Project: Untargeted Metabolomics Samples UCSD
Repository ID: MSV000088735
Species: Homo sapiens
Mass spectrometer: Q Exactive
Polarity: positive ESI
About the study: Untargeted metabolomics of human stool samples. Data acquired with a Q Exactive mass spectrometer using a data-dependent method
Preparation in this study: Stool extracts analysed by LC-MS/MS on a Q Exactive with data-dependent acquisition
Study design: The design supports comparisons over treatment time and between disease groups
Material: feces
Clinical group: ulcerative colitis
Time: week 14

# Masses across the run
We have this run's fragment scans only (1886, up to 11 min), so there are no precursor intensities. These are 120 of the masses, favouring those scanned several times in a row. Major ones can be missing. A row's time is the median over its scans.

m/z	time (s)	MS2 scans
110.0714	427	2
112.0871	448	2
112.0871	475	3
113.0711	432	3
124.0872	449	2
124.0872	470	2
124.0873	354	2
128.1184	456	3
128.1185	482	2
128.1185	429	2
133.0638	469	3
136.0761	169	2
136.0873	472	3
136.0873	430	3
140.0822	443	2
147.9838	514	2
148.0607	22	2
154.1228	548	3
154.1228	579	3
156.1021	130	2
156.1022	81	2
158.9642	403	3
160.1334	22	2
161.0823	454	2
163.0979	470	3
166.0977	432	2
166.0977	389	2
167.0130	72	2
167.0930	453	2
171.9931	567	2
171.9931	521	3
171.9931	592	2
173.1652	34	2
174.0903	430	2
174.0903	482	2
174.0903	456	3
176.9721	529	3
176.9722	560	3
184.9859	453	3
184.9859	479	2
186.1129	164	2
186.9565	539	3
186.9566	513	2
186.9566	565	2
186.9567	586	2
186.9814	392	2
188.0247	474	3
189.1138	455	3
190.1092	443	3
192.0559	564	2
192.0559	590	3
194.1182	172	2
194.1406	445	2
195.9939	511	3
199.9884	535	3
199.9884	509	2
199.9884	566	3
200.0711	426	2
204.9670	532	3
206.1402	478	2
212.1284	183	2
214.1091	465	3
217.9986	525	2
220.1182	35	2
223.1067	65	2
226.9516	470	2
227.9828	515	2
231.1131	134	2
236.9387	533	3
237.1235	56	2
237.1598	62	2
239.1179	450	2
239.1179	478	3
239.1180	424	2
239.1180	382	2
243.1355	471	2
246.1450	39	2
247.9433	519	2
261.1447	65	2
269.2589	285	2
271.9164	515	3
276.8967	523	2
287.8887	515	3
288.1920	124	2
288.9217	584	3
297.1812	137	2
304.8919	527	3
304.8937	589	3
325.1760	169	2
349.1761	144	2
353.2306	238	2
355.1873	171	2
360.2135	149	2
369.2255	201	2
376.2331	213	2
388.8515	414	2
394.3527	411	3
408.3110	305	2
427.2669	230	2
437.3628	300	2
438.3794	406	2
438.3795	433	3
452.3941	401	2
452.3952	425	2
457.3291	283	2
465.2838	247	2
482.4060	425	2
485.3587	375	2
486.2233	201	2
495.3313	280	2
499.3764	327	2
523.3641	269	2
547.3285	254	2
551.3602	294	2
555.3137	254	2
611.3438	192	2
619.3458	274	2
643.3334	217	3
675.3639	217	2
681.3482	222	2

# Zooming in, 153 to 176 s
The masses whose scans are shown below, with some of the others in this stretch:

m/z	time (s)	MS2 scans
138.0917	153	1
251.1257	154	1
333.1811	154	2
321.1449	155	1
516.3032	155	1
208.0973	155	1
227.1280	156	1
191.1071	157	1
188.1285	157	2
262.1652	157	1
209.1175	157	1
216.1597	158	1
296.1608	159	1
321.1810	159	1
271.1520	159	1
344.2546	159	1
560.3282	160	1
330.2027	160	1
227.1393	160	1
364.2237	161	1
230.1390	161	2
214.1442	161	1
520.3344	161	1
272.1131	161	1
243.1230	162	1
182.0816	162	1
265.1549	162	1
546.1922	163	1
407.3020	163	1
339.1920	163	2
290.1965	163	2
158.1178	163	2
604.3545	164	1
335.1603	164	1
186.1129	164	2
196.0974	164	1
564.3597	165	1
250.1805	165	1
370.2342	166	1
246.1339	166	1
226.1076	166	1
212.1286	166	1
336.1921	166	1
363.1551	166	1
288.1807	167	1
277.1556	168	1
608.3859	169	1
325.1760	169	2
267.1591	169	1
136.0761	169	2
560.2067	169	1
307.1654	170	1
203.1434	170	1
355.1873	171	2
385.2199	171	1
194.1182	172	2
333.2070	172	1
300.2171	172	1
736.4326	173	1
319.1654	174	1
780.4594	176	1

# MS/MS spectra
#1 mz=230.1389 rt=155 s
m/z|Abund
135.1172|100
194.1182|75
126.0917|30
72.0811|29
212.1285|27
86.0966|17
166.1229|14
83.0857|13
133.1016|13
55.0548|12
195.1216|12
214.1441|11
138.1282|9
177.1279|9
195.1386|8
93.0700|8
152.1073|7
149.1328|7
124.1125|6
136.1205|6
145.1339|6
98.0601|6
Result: Composition C11H20NO4+; not identified further.
Annotated peaks:
- 212.1285 C11H18NO3+
- 194.1182 C11H16NO2+
- 166.1229 C10H16NO+
- 152.1073 C9H14NO+
- 138.1282 C9H16N+
- 135.1172 C10H15+
- 133.1016 C10H13+
- 126.0917 C7H12NO+
- 124.1125 C8H14N+
- 98.0601 C5H8NO+
- 93.0700 C7H9+
- 86.0966 C5H12N+
- 83.0857 C6H11+
- 72.0811 C4H10N+
- 55.0548 C4H7+

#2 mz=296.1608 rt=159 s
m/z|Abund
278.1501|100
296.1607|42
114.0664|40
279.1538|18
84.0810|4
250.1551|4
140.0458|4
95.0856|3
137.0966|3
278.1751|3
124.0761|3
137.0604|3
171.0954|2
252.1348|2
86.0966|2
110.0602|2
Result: Likely formula C14H21N3O4 ([M+H]+, ion C14H22N3O4+).
Annotated peaks:
- 296.1607 C14H22N3O4+ precursor
- 278.1501 C14H20N3O3+
- 250.1551 C13H20N3O2+
- 114.0664 C4H8N3O+
- 84.0810 C5H10N+

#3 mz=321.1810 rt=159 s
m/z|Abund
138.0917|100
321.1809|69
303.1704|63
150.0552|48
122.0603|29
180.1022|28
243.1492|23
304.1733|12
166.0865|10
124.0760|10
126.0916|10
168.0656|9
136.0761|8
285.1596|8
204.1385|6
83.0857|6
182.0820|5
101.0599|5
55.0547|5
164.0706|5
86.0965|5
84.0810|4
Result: Best ion formula, uncertain: C17H25N2O4+. This ion alone may not settle the call.
Annotated peaks:
- 321.1809 C17H25N2O4+ precursor
- 303.1704 C17H23N2O3+
- 285.1596 C17H21N2O2+
- 243.1492 C15H19N2O+
- 204.1385 C13H18NO+
- 182.0820 C9H12NO3+
- 180.1022 C10H14NO2+
- 168.0656 C8H10NO3+
- 166.0865 C9H12NO2+
- 164.0706 C9H10NO2+
- 150.0552 C8H8NO2+
- 138.0917 C8H12NO+
- 136.0761 C8H10NO+
- 126.0916 C7H12NO+
- 124.0760 C7H10NO+
- 122.0603 C7H8NO+
- 101.0599 C5H9O2+
- 86.0965 C5H12N+
- 84.0810 C5H10N+
- 83.0857 C6H11+
- 55.0547 C4H7+

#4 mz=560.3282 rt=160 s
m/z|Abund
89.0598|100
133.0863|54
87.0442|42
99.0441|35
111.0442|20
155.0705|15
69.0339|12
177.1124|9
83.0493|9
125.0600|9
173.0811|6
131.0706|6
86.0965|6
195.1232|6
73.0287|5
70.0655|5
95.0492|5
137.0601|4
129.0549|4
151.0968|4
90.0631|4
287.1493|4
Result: Likely formula C24H46O13 ([M+NH4]+, ion C24H50NO13+).
Annotated peaks:
- 195.1232 C8H19O5+
- 177.1124 C8H17O4+
- 173.0811 C8H13O4+
- 155.0705 C8H11O3+
- 151.0968 C6H15O4+
- 137.0601 C8H9O2+
- 133.0863 C6H13O3+
- 131.0706 C6H11O3+
- 129.0549 C6H9O3+
- 125.0600 C7H9O2+
- 111.0442 C6H7O2+
- 99.0441 C5H7O2+
- 95.0492 C6H7O+
- 89.0598 C4H9O2+
- 87.0442 C4H7O2+
- 83.0493 C5H7O+
- 73.0287 C3H5O2+
- 69.0339 C4H5O+

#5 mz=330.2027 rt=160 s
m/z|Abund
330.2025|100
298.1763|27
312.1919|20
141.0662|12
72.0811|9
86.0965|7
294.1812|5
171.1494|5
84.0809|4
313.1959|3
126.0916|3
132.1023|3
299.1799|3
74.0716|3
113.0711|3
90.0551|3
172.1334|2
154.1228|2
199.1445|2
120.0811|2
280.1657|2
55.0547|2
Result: Composition C15H28N3O5+; not identified further.
Annotated peaks:
- 330.2025 C15H28N3O5+ precursor
- 312.1919 C15H26N3O4+
- 298.1763 C14H24N3O4+
- 294.1812 C15H24N3O3+
- 280.1657 C14H22N3O3+
- 199.1445 C10H19N2O2+
- 172.1334 C9H18NO2+
- 171.1494 C9H19N2O+
- 154.1228 C9H16NO+
- 141.0662 C6H9N2O2+
- 132.1023 C6H14NO2+
- 126.0916 C7H12NO+
- 120.0811 C8H10N+
- 113.0711 C5H9N2O+
- 90.0551 C3H8NO2+
- 86.0965 C5H12N+
- 84.0809 C5H10N+
- 72.0811 C4H10N+
- 55.0547 C4H7+

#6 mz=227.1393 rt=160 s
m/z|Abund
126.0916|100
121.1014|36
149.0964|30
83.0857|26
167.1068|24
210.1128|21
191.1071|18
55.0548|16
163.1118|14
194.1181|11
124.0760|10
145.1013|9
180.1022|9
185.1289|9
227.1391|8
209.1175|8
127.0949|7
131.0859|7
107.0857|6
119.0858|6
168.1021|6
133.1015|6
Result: Likely formula C11H18N2O3 ([M+H]+, ion C11H19N2O3+).
Annotated peaks:
- 227.1391 C11H19N2O3+ precursor
- 210.1128 C11H16NO3+
- 185.1289 C9H17N2O2+
- 180.1022 C10H14NO2+
- 168.1021 C9H14NO2+
- 167.1068 C10H15O2+
- 149.0964 C10H13O+
- 133.1015 C10H13+
- 131.0859 C10H11+
- 126.0916 C7H12NO+
- 124.0760 C7H10NO+
- 121.1014 C9H13+
- 119.0858 C9H11+
- 107.0857 C8H11+
- 83.0857 C6H11+
- 55.0548 C4H7+

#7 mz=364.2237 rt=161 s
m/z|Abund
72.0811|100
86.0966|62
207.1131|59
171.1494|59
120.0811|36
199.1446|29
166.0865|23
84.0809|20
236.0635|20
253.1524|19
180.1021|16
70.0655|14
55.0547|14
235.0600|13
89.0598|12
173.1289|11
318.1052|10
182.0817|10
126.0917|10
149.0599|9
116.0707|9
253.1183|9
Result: Likely formula C19H29N3O4 ([M+H]+, ion C19H30N3O4+).
Annotated peaks:
- 253.1183 C12H17N2O4+
- 207.1131 C11H15N2O2+
- 199.1446 C10H19N2O2+
- 182.0817 C9H12NO3+
- 180.1021 C10H14NO2+
- 173.1289 C8H17N2O2+
- 171.1494 C9H19N2O+
- 166.0865 C9H12NO2+
- 149.0599 C9H9O2+
- 126.0917 C7H12NO+
- 120.0811 C8H10N+
- 116.0707 C5H10NO2+
- 86.0966 C5H12N+
- 84.0809 C5H10N+
- 72.0811 C4H10N+
- 70.0655 C4H8N+
- 55.0547 C4H7+
Chance of each structure for C19H29N3O4 [M+H]+:
- Val-Val-Phe, CC(C)C(N)C(=O)NC(C(=O)NC(Cc1ccccc1)C(=O)O)C(C)C: 0.11
- none of these: 0.89

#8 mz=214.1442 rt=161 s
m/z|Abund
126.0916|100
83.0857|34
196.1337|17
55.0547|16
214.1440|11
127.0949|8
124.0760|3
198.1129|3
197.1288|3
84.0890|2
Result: Composition C11H20NO3+; not identified further.
Annotated peaks:
- 214.1440 C11H20NO3+ precursor
- 196.1337 C11H18NO2+
- 126.0916 C7H12NO+
- 83.0857 C6H11+
- 55.0547 C4H7+

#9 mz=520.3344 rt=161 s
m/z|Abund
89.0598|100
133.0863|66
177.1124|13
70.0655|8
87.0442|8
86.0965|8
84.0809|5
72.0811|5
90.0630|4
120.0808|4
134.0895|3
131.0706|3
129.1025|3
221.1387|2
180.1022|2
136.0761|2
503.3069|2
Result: Composition C22H50NO12+; not identified further. Likely class: Organooxygen compounds.
Annotated peaks:
- 177.1124 C8H17O4+
- 133.0863 C6H13O3+
- 89.0598 C4H9O2+
- 87.0442 C4H7O2+

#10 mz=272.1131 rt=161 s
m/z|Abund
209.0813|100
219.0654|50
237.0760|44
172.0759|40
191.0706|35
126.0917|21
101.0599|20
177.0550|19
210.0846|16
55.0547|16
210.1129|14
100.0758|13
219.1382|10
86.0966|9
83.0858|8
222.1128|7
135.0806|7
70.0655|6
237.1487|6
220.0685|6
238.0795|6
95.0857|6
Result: Composition C12H18NO6+; not identified further.
Annotated peaks:
- 237.0760 C12H13O5+
- 219.0654 C12H11O4+
- 210.1129 C11H16NO3+
- 209.0813 C11H13O4+
- 191.0706 C11H11O3+
- 177.0550 C10H9O3+
- 172.0759 C11H10NO+
- 135.0806 C9H11O+
- 101.0599 C5H9O2+
- 95.0857 C7H11+
- 83.0858 C6H11+
- 55.0547 C4H7+

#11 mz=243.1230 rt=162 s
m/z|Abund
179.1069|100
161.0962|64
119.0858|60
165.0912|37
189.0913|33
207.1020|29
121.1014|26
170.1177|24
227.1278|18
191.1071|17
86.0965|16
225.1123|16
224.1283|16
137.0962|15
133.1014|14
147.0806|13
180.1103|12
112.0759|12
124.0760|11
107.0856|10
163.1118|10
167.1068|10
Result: Formula C12H18O5 ([M+H]+), rings plus double bonds: 4. No structure assigned.
Annotated peaks:
- 225.1123 C12H17O4+
- 207.1020 C12H15O3+
- 189.0913 C12H13O2+
- 179.1069 C11H15O2+
- 167.1068 C10H15O2+
- 165.0912 C10H13O2+
- 163.1118 C11H15O+
- 161.0962 C11H13O+
- 147.0806 C10H11O+
- 137.0962 C9H13O+
- 133.1014 C10H13+
- 121.1014 C9H13+
- 119.0858 C9H11+
- 107.0856 C8H11+

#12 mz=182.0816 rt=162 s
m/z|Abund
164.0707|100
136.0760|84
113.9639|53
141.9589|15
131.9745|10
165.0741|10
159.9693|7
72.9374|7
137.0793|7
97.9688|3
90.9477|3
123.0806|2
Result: Likely formula C9H11NO3 ([M+H]+, ion C9H12NO3+).
Annotated peaks:
- 164.0707 C9H10NO2+
- 136.0760 C8H10NO+

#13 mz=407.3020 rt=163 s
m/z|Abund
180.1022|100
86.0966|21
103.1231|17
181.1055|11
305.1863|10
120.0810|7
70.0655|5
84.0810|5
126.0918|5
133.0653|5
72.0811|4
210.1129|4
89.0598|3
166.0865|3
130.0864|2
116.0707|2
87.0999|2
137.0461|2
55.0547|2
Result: Candidate ion formulas, none certain: C22H39N4O3+ 0.60. The first would be C22H38N4O3 as [M+H]+. Assuming C22H39N4O3+: assigned product ions: 305.1863 C17H25N2O3+, 180.1022 C10H14NO2+, 133.0653 C9H9O+, 126.0918 C7H12NO+, 120.0810 C8H10N+, 103.1231 C5H15N2+, 86.0966 C5H12N+, 84.0810 C5H10N+, 70.0655 C4H8N+. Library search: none.

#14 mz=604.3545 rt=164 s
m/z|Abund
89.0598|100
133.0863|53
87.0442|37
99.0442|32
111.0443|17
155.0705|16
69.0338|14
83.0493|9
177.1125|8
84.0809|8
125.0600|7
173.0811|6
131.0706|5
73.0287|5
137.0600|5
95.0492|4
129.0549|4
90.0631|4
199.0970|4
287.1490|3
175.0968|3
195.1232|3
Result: Likely formula C26H50O14 ([M+NH4]+, ion C26H54NO14+).
Annotated peaks:
- 177.1125 C8H17O4+
- 173.0811 C8H13O4+
- 155.0705 C8H11O3+
- 137.0600 C8H9O2+
- 133.0863 C6H13O3+
- 131.0706 C6H11O3+
- 125.0600 C7H9O2+
- 111.0443 C6H7O2+
- 99.0442 C5H7O2+
- 95.0492 C6H7O+
- 89.0598 C4H9O2+
- 87.0442 C4H7O2+
- 83.0493 C5H7O+
- 73.0287 C3H5O2+
- 69.0338 C4H5O+

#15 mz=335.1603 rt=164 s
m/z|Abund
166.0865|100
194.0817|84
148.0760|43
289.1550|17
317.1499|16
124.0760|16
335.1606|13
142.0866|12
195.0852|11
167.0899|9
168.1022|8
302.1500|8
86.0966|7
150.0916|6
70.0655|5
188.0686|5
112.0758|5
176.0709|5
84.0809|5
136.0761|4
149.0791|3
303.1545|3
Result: Likely formula C17H22N2O5 ([M+H]+, ion C17H23N2O5+).
Annotated peaks:
- 335.1606 C17H23N2O5+ precursor
- 317.1499 C17H21N2O4+
- 289.1550 C16H21N2O3+
- 194.0817 C10H12NO3+
- 176.0709 C10H10NO2+
- 168.1022 C9H14NO2+
- 166.0865 C9H12NO2+
- 150.0916 C9H12NO+
- 148.0760 C9H10NO+
- 142.0866 C7H12NO2+
- 124.0760 C7H10NO+
- 112.0758 C6H10NO+
- 86.0966 C5H12N+
- 84.0809 C5H10N+
- 70.0655 C4H8N+

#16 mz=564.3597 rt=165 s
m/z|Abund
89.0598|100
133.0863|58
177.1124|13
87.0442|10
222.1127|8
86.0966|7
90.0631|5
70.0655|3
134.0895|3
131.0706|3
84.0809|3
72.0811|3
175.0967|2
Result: Composition C24H54NO13+; not identified further.
Annotated peaks:
- 222.1127 C12H16NO3+
- 177.1124 C8H17O4+
- 133.0863 C6H13O3+
- 89.0598 C4H9O2+
- 87.0442 C4H7O2+

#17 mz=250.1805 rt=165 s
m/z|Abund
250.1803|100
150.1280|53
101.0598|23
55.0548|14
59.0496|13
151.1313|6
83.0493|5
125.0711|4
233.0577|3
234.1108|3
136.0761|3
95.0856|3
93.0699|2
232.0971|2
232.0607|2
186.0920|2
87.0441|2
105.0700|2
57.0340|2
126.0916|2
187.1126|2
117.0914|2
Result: Composition C15H24NO2+; not identified further.
Annotated peaks:
- 250.1803 C15H24NO2+ precursor
- 150.1280 C10H16N+
- 136.0761 C8H10NO+
- 101.0598 C5H9O2+
- 95.0856 C7H11+
- 93.0699 C7H9+
- 83.0493 C5H7O+
- 59.0496 C3H7O+
- 55.0548 C4H7+

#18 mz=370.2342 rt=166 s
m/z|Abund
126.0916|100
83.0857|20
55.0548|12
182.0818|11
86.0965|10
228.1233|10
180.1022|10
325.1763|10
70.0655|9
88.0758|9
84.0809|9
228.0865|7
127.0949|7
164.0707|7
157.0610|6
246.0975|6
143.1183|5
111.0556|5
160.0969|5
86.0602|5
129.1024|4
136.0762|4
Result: Candidate ion formulas, none certain: C18H32N3O5+ 0.70. The first would be C18H31N3O5 as [M+H]+. Assuming C18H32N3O5+: assigned ions: 325.1763 C16H25N2O5+, 228.1233 C11H18NO4+, 228.0865 C10H14NO5+, 182.0818 C9H12NO3+, 180.1022 C10H14NO2+, 164.0707 C9H10NO2+, 160.0969 C7H14NO3+, 157.0610 C6H9N2O3+, 143.1183 C7H15N2O+, 136.0762 C8H10NO+, 129.1024 C6H13N2O+, 126.0916 C7H12NO+, 111.0556 C5H7N2O+, 88.0758 C4H10NO+, 86.0965 C5H12N+, 86.0602 C4H8NO+, 84.0809 C5H10N+, 83.0857 C6H11+, 70.0655 C4H8N+, 55.0548 C4H7+. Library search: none.

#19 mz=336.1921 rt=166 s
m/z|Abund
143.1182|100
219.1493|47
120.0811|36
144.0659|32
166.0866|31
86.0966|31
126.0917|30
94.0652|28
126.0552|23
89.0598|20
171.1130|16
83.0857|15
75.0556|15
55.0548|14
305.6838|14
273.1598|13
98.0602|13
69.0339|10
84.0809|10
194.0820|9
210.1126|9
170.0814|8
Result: Tentatively Gly-Leu-Phe, CC(C)CC(NC(=O)CN)C(=O)NC(Cc1ccccc1)C(=O)O or a related isomer (C17H25N3O4, [M+H]+).
Annotated peaks:
- 273.1598 C16H21N2O2+
- 219.1493 C13H19N2O+
- 210.1126 C11H16NO3+
- 194.0820 C10H12NO3+
- 171.1130 C8H15N2O2+
- 170.0814 C8H12NO3+
- 166.0866 C9H12NO2+
- 144.0659 C6H10NO3+
- 143.1182 C7H15N2O+
- 126.0917 C7H12NO+
- 126.0552 C6H8NO2+
- 120.0811 C8H10N+
- 98.0602 C5H8NO+
- 94.0652 C6H8N+
- 86.0966 C5H12N+
- 84.0809 C5H10N+
- 83.0857 C6H11+
- 75.0556 C2H7N2O+
- 69.0339 C4H5O+
- 55.0548 C4H7+
Chance of each structure for C17H25N3O4 [M+H]+:
- Gly-Leu-Phe, CC(C)CC(NC(=O)CN)C(=O)NC(Cc1ccccc1)C(=O)O: 0.21
- Gly-Ile-Phe, CCC(C)C(NC(=O)CN)C(=O)NC(Cc1ccccc1)C(=O)O: 0.15
- Val-Ala-Phe, CC(NC(=O)C(N)C(C)C)C(=O)NC(Cc1ccccc1)C(=O)O: 0.04
- none of these: 0.60

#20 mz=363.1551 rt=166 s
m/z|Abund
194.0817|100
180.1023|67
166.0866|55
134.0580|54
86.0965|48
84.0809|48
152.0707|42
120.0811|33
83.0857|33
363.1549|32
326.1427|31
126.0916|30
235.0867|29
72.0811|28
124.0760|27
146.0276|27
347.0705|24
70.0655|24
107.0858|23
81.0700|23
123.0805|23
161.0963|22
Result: Candidate ion formulas, none certain: C18H23N2O6+ 0.80. The first would be C18H22N2O6 as [M+H]+. Assuming C18H23N2O6+: assigned product ions: 235.0867 C15H11N2O+, 194.0817 C10H12NO3+, 180.1023 C10H14NO2+, 166.0866 C9H12NO2+, 161.0963 C11H13O+, 152.0707 C8H10NO2+, 126.0916 C7H12NO+, 124.0760 C7H10NO+, 123.0805 C8H11O+, 120.0811 C8H10N+, 107.0858 C8H11+, 86.0965 C5H12N+, 84.0809 C5H10N+, 83.0857 C6H11+, 81.0700 C6H9+, 72.0811 C4H10N+, 70.0655 C4H8N+. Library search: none.

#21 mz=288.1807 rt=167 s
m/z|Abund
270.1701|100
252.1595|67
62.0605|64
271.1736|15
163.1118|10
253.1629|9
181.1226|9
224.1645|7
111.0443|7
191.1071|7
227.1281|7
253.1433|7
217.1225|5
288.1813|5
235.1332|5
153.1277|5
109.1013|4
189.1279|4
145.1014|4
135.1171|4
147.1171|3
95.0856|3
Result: Likely formula C14H25NO5 ([M+H]+, ion C14H26NO5+).
Annotated peaks:
- 288.1813 C14H26NO5+ precursor
- 270.1701 C14H24NO4+
- 253.1433 C14H21O4+
- 252.1595 C14H22NO3+
- 235.1332 C14H19O3+
- 227.1281 C12H19O4+
- 224.1645 C13H22NO2+
- 217.1225 C14H17O2+
- 191.1071 C12H15O2+
- 181.1226 C11H17O2+
- 163.1118 C11H15O+
- 153.1277 C10H17O+
- 111.0443 C6H7O2+
- 109.1013 C8H13+
- 62.0605 C2H8NO+
Chance of each structure for C14H25NO5 [M+H]+:
- O=C(O)CCCCCCCC(=O)CCC(=O)NCCO: 0.31
- none of these: 0.69

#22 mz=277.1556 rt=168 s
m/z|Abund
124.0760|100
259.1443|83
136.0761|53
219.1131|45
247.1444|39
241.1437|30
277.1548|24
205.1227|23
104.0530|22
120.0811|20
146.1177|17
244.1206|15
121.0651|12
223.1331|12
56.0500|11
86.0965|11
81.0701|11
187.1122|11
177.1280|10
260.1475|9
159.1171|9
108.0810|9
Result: Best ion formula, uncertain: C15H21N2O3+.
Annotated peaks:
- 277.1548 C15H21N2O3+ precursor
- 259.1443 C15H19N2O2+
- 247.1444 C14H19N2O2+
- 244.1206 C14H16N2O2+•
- 223.1331 C13H19O3+
- 219.1131 C12H15N2O2+
- 205.1227 C13H17O2+
- 187.1122 C13H15O+
- 177.1280 C12H17O+
- 159.1171 C12H15+
- 146.1177 C7H16NO2+
- 136.0761 C8H10NO+
- 124.0760 C7H10NO+
- 121.0651 C8H9O+
- 120.0811 C8H10N+
- 108.0810 C7H10N+
- 86.0965 C5H12N+
- 81.0701 C6H9+
- 56.0500 C3H6N+

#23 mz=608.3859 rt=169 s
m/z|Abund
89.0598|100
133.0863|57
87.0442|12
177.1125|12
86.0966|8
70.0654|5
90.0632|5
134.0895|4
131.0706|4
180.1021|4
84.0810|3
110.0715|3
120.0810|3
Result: Composition C26H58NO14+; not identified further. Likely class: Organooxygen compounds.
Annotated peaks:
- 177.1125 C8H17O4+
- 133.0863 C6H13O3+
- 89.0598 C4H9O2+
- 87.0442 C4H7O2+

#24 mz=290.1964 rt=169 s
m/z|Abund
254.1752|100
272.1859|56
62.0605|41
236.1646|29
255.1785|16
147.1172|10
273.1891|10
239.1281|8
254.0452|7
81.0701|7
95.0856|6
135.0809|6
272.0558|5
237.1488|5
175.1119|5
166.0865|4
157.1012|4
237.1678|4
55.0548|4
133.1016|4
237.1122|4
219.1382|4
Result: Likely formula C14H27NO5 ([M+H]+, ion C14H28NO5+).
Annotated peaks:
- 272.1859 C14H26NO4+
- 254.1752 C14H24NO3+
- 237.1488 C14H21O3+
- 236.1646 C14H22NO2+
- 175.1119 C12H15O+
- 157.1012 C12H13+
- 147.1172 C11H15+
- 135.0809 C9H11O+
- 133.1016 C10H13+
- 95.0856 C7H11+
- 81.0701 C6H9+
- 62.0605 C2H8NO+
- 55.0548 C4H7+

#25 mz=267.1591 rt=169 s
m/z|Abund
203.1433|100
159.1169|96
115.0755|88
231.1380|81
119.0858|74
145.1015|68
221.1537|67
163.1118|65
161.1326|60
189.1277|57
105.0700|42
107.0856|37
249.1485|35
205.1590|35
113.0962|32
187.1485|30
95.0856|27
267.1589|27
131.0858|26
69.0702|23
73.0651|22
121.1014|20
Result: Composition C15H23O4+; not identified further.
Annotated peaks:
- 267.1589 C15H23O4+ precursor
- 249.1485 C15H21O3+
- 231.1380 C15H19O2+
- 221.1537 C14H21O2+
- 205.1590 C14H21O+
- 203.1433 C14H19O+
- 189.1277 C13H17O+
- 187.1485 C14H19+
- 163.1118 C11H15O+
- 161.1326 C12H17+
- 159.1169 C12H15+
- 145.1015 C11H13+
- 131.0858 C10H11+
- 121.1014 C9H13+
- 119.0858 C9H11+
- 115.0755 C6H11O2+
- 113.0962 C7H13O+
- 107.0856 C8H11+
- 105.0700 C8H9+
- 95.0856 C7H11+
- 73.0651 C4H9O+
- 69.0702 C5H9+

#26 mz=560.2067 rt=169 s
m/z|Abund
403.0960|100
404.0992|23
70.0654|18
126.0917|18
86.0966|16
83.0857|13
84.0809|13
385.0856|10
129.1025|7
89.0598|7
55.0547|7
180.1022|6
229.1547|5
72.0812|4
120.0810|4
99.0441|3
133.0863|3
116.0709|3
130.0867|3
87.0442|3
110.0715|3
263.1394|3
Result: Small ions: 129.1025 C6H13N2O+, 126.0917 C7H12NO+, 89.0598 C4H9O2+, 86.0966 C5H12N+, 84.0809 C5H10N+, 83.0857 C6H11+, 70.0654 C4H8N+, 55.0547 C4H7+. Commonly read as 86.0966 (leucine or isoleucine immonium), 70.0654 (proline immonium), though other structures fit. Candidate ion formulas, none certain: C27H34N3O8S+ 0.20. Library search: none.

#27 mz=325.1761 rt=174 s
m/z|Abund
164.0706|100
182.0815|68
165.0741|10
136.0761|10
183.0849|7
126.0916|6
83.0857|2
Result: Best ion formula, uncertain: C16H25N2O5+. This ion alone may not settle the call.
Annotated peaks:
- 182.0815 C9H12NO3+
- 164.0706 C9H10NO2+
- 136.0761 C8H10NO+
- 126.0916 C7H12NO+

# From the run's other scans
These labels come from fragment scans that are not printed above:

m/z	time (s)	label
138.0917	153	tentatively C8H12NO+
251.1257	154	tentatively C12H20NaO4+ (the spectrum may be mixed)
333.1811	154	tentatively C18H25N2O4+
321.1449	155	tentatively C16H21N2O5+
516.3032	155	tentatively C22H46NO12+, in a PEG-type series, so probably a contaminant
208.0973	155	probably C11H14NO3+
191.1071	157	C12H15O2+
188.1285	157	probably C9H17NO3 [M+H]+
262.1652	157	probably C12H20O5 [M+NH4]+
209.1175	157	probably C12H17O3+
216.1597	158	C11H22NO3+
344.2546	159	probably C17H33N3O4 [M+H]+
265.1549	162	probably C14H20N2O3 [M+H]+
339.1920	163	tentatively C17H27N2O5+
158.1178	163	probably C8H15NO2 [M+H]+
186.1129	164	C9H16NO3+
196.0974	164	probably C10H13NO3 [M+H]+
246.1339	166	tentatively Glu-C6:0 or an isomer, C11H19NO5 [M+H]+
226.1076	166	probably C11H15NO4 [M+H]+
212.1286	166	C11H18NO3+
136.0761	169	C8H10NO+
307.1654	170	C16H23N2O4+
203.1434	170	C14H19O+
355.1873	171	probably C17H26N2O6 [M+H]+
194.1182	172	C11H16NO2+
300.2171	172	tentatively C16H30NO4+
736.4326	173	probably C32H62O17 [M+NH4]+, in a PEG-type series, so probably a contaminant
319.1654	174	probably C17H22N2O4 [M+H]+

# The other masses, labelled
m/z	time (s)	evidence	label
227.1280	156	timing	probably [M+H-H2O]+ of the molecule that gives 262.1652 (C12H20O5)
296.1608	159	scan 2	probably C14H21N3O4 [M+H]+
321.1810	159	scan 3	tentatively C17H25N2O4+
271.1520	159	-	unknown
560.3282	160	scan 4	probably C24H46O13 [M+NH4]+, in a PEG-type series, so probably a contaminant
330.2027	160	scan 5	C15H28N3O5+
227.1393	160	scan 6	probably C11H18N2O3 [M+H]+
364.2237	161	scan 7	probably C19H29N3O4 [M+H]+
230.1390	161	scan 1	C11H20NO4+
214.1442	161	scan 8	C11H20NO3+
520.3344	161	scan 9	C22H50NO12+
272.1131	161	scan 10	C12H18NO6+
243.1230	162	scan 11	probably C12H18O5 [M+H]+
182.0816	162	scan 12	probably C9H11NO3 [M+H]+
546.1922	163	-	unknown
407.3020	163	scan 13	unknown
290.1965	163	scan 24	probably C14H27NO5 [M+H]+
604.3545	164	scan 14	probably C26H50O14 [M+NH4]+, in a PEG-type series, so probably a contaminant
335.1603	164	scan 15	probably C17H22N2O5 [M+H]+
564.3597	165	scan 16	C24H54NO13+
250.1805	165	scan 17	C15H24NO2+
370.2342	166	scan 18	unknown
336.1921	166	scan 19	tentatively Gly-Leu-Phe or an isomer, C17H25N3O4 [M+H]+
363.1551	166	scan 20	unknown
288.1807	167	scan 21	probably C14H25NO5 [M+H]+
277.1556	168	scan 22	tentatively C15H21N2O3+
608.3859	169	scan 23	C26H58NO14+
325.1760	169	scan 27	tentatively C16H25N2O5+
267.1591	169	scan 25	C15H23O4+
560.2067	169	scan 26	unknown
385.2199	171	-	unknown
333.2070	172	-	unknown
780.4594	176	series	probably an ethoxylated polymer, one of a series with steps of C2H4O

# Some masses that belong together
- At 157 s, 2 masses probably come from one molecule, C12H20O5: 262.1652 [M+NH4]+ and 227.1280 [M+H-H2O]+.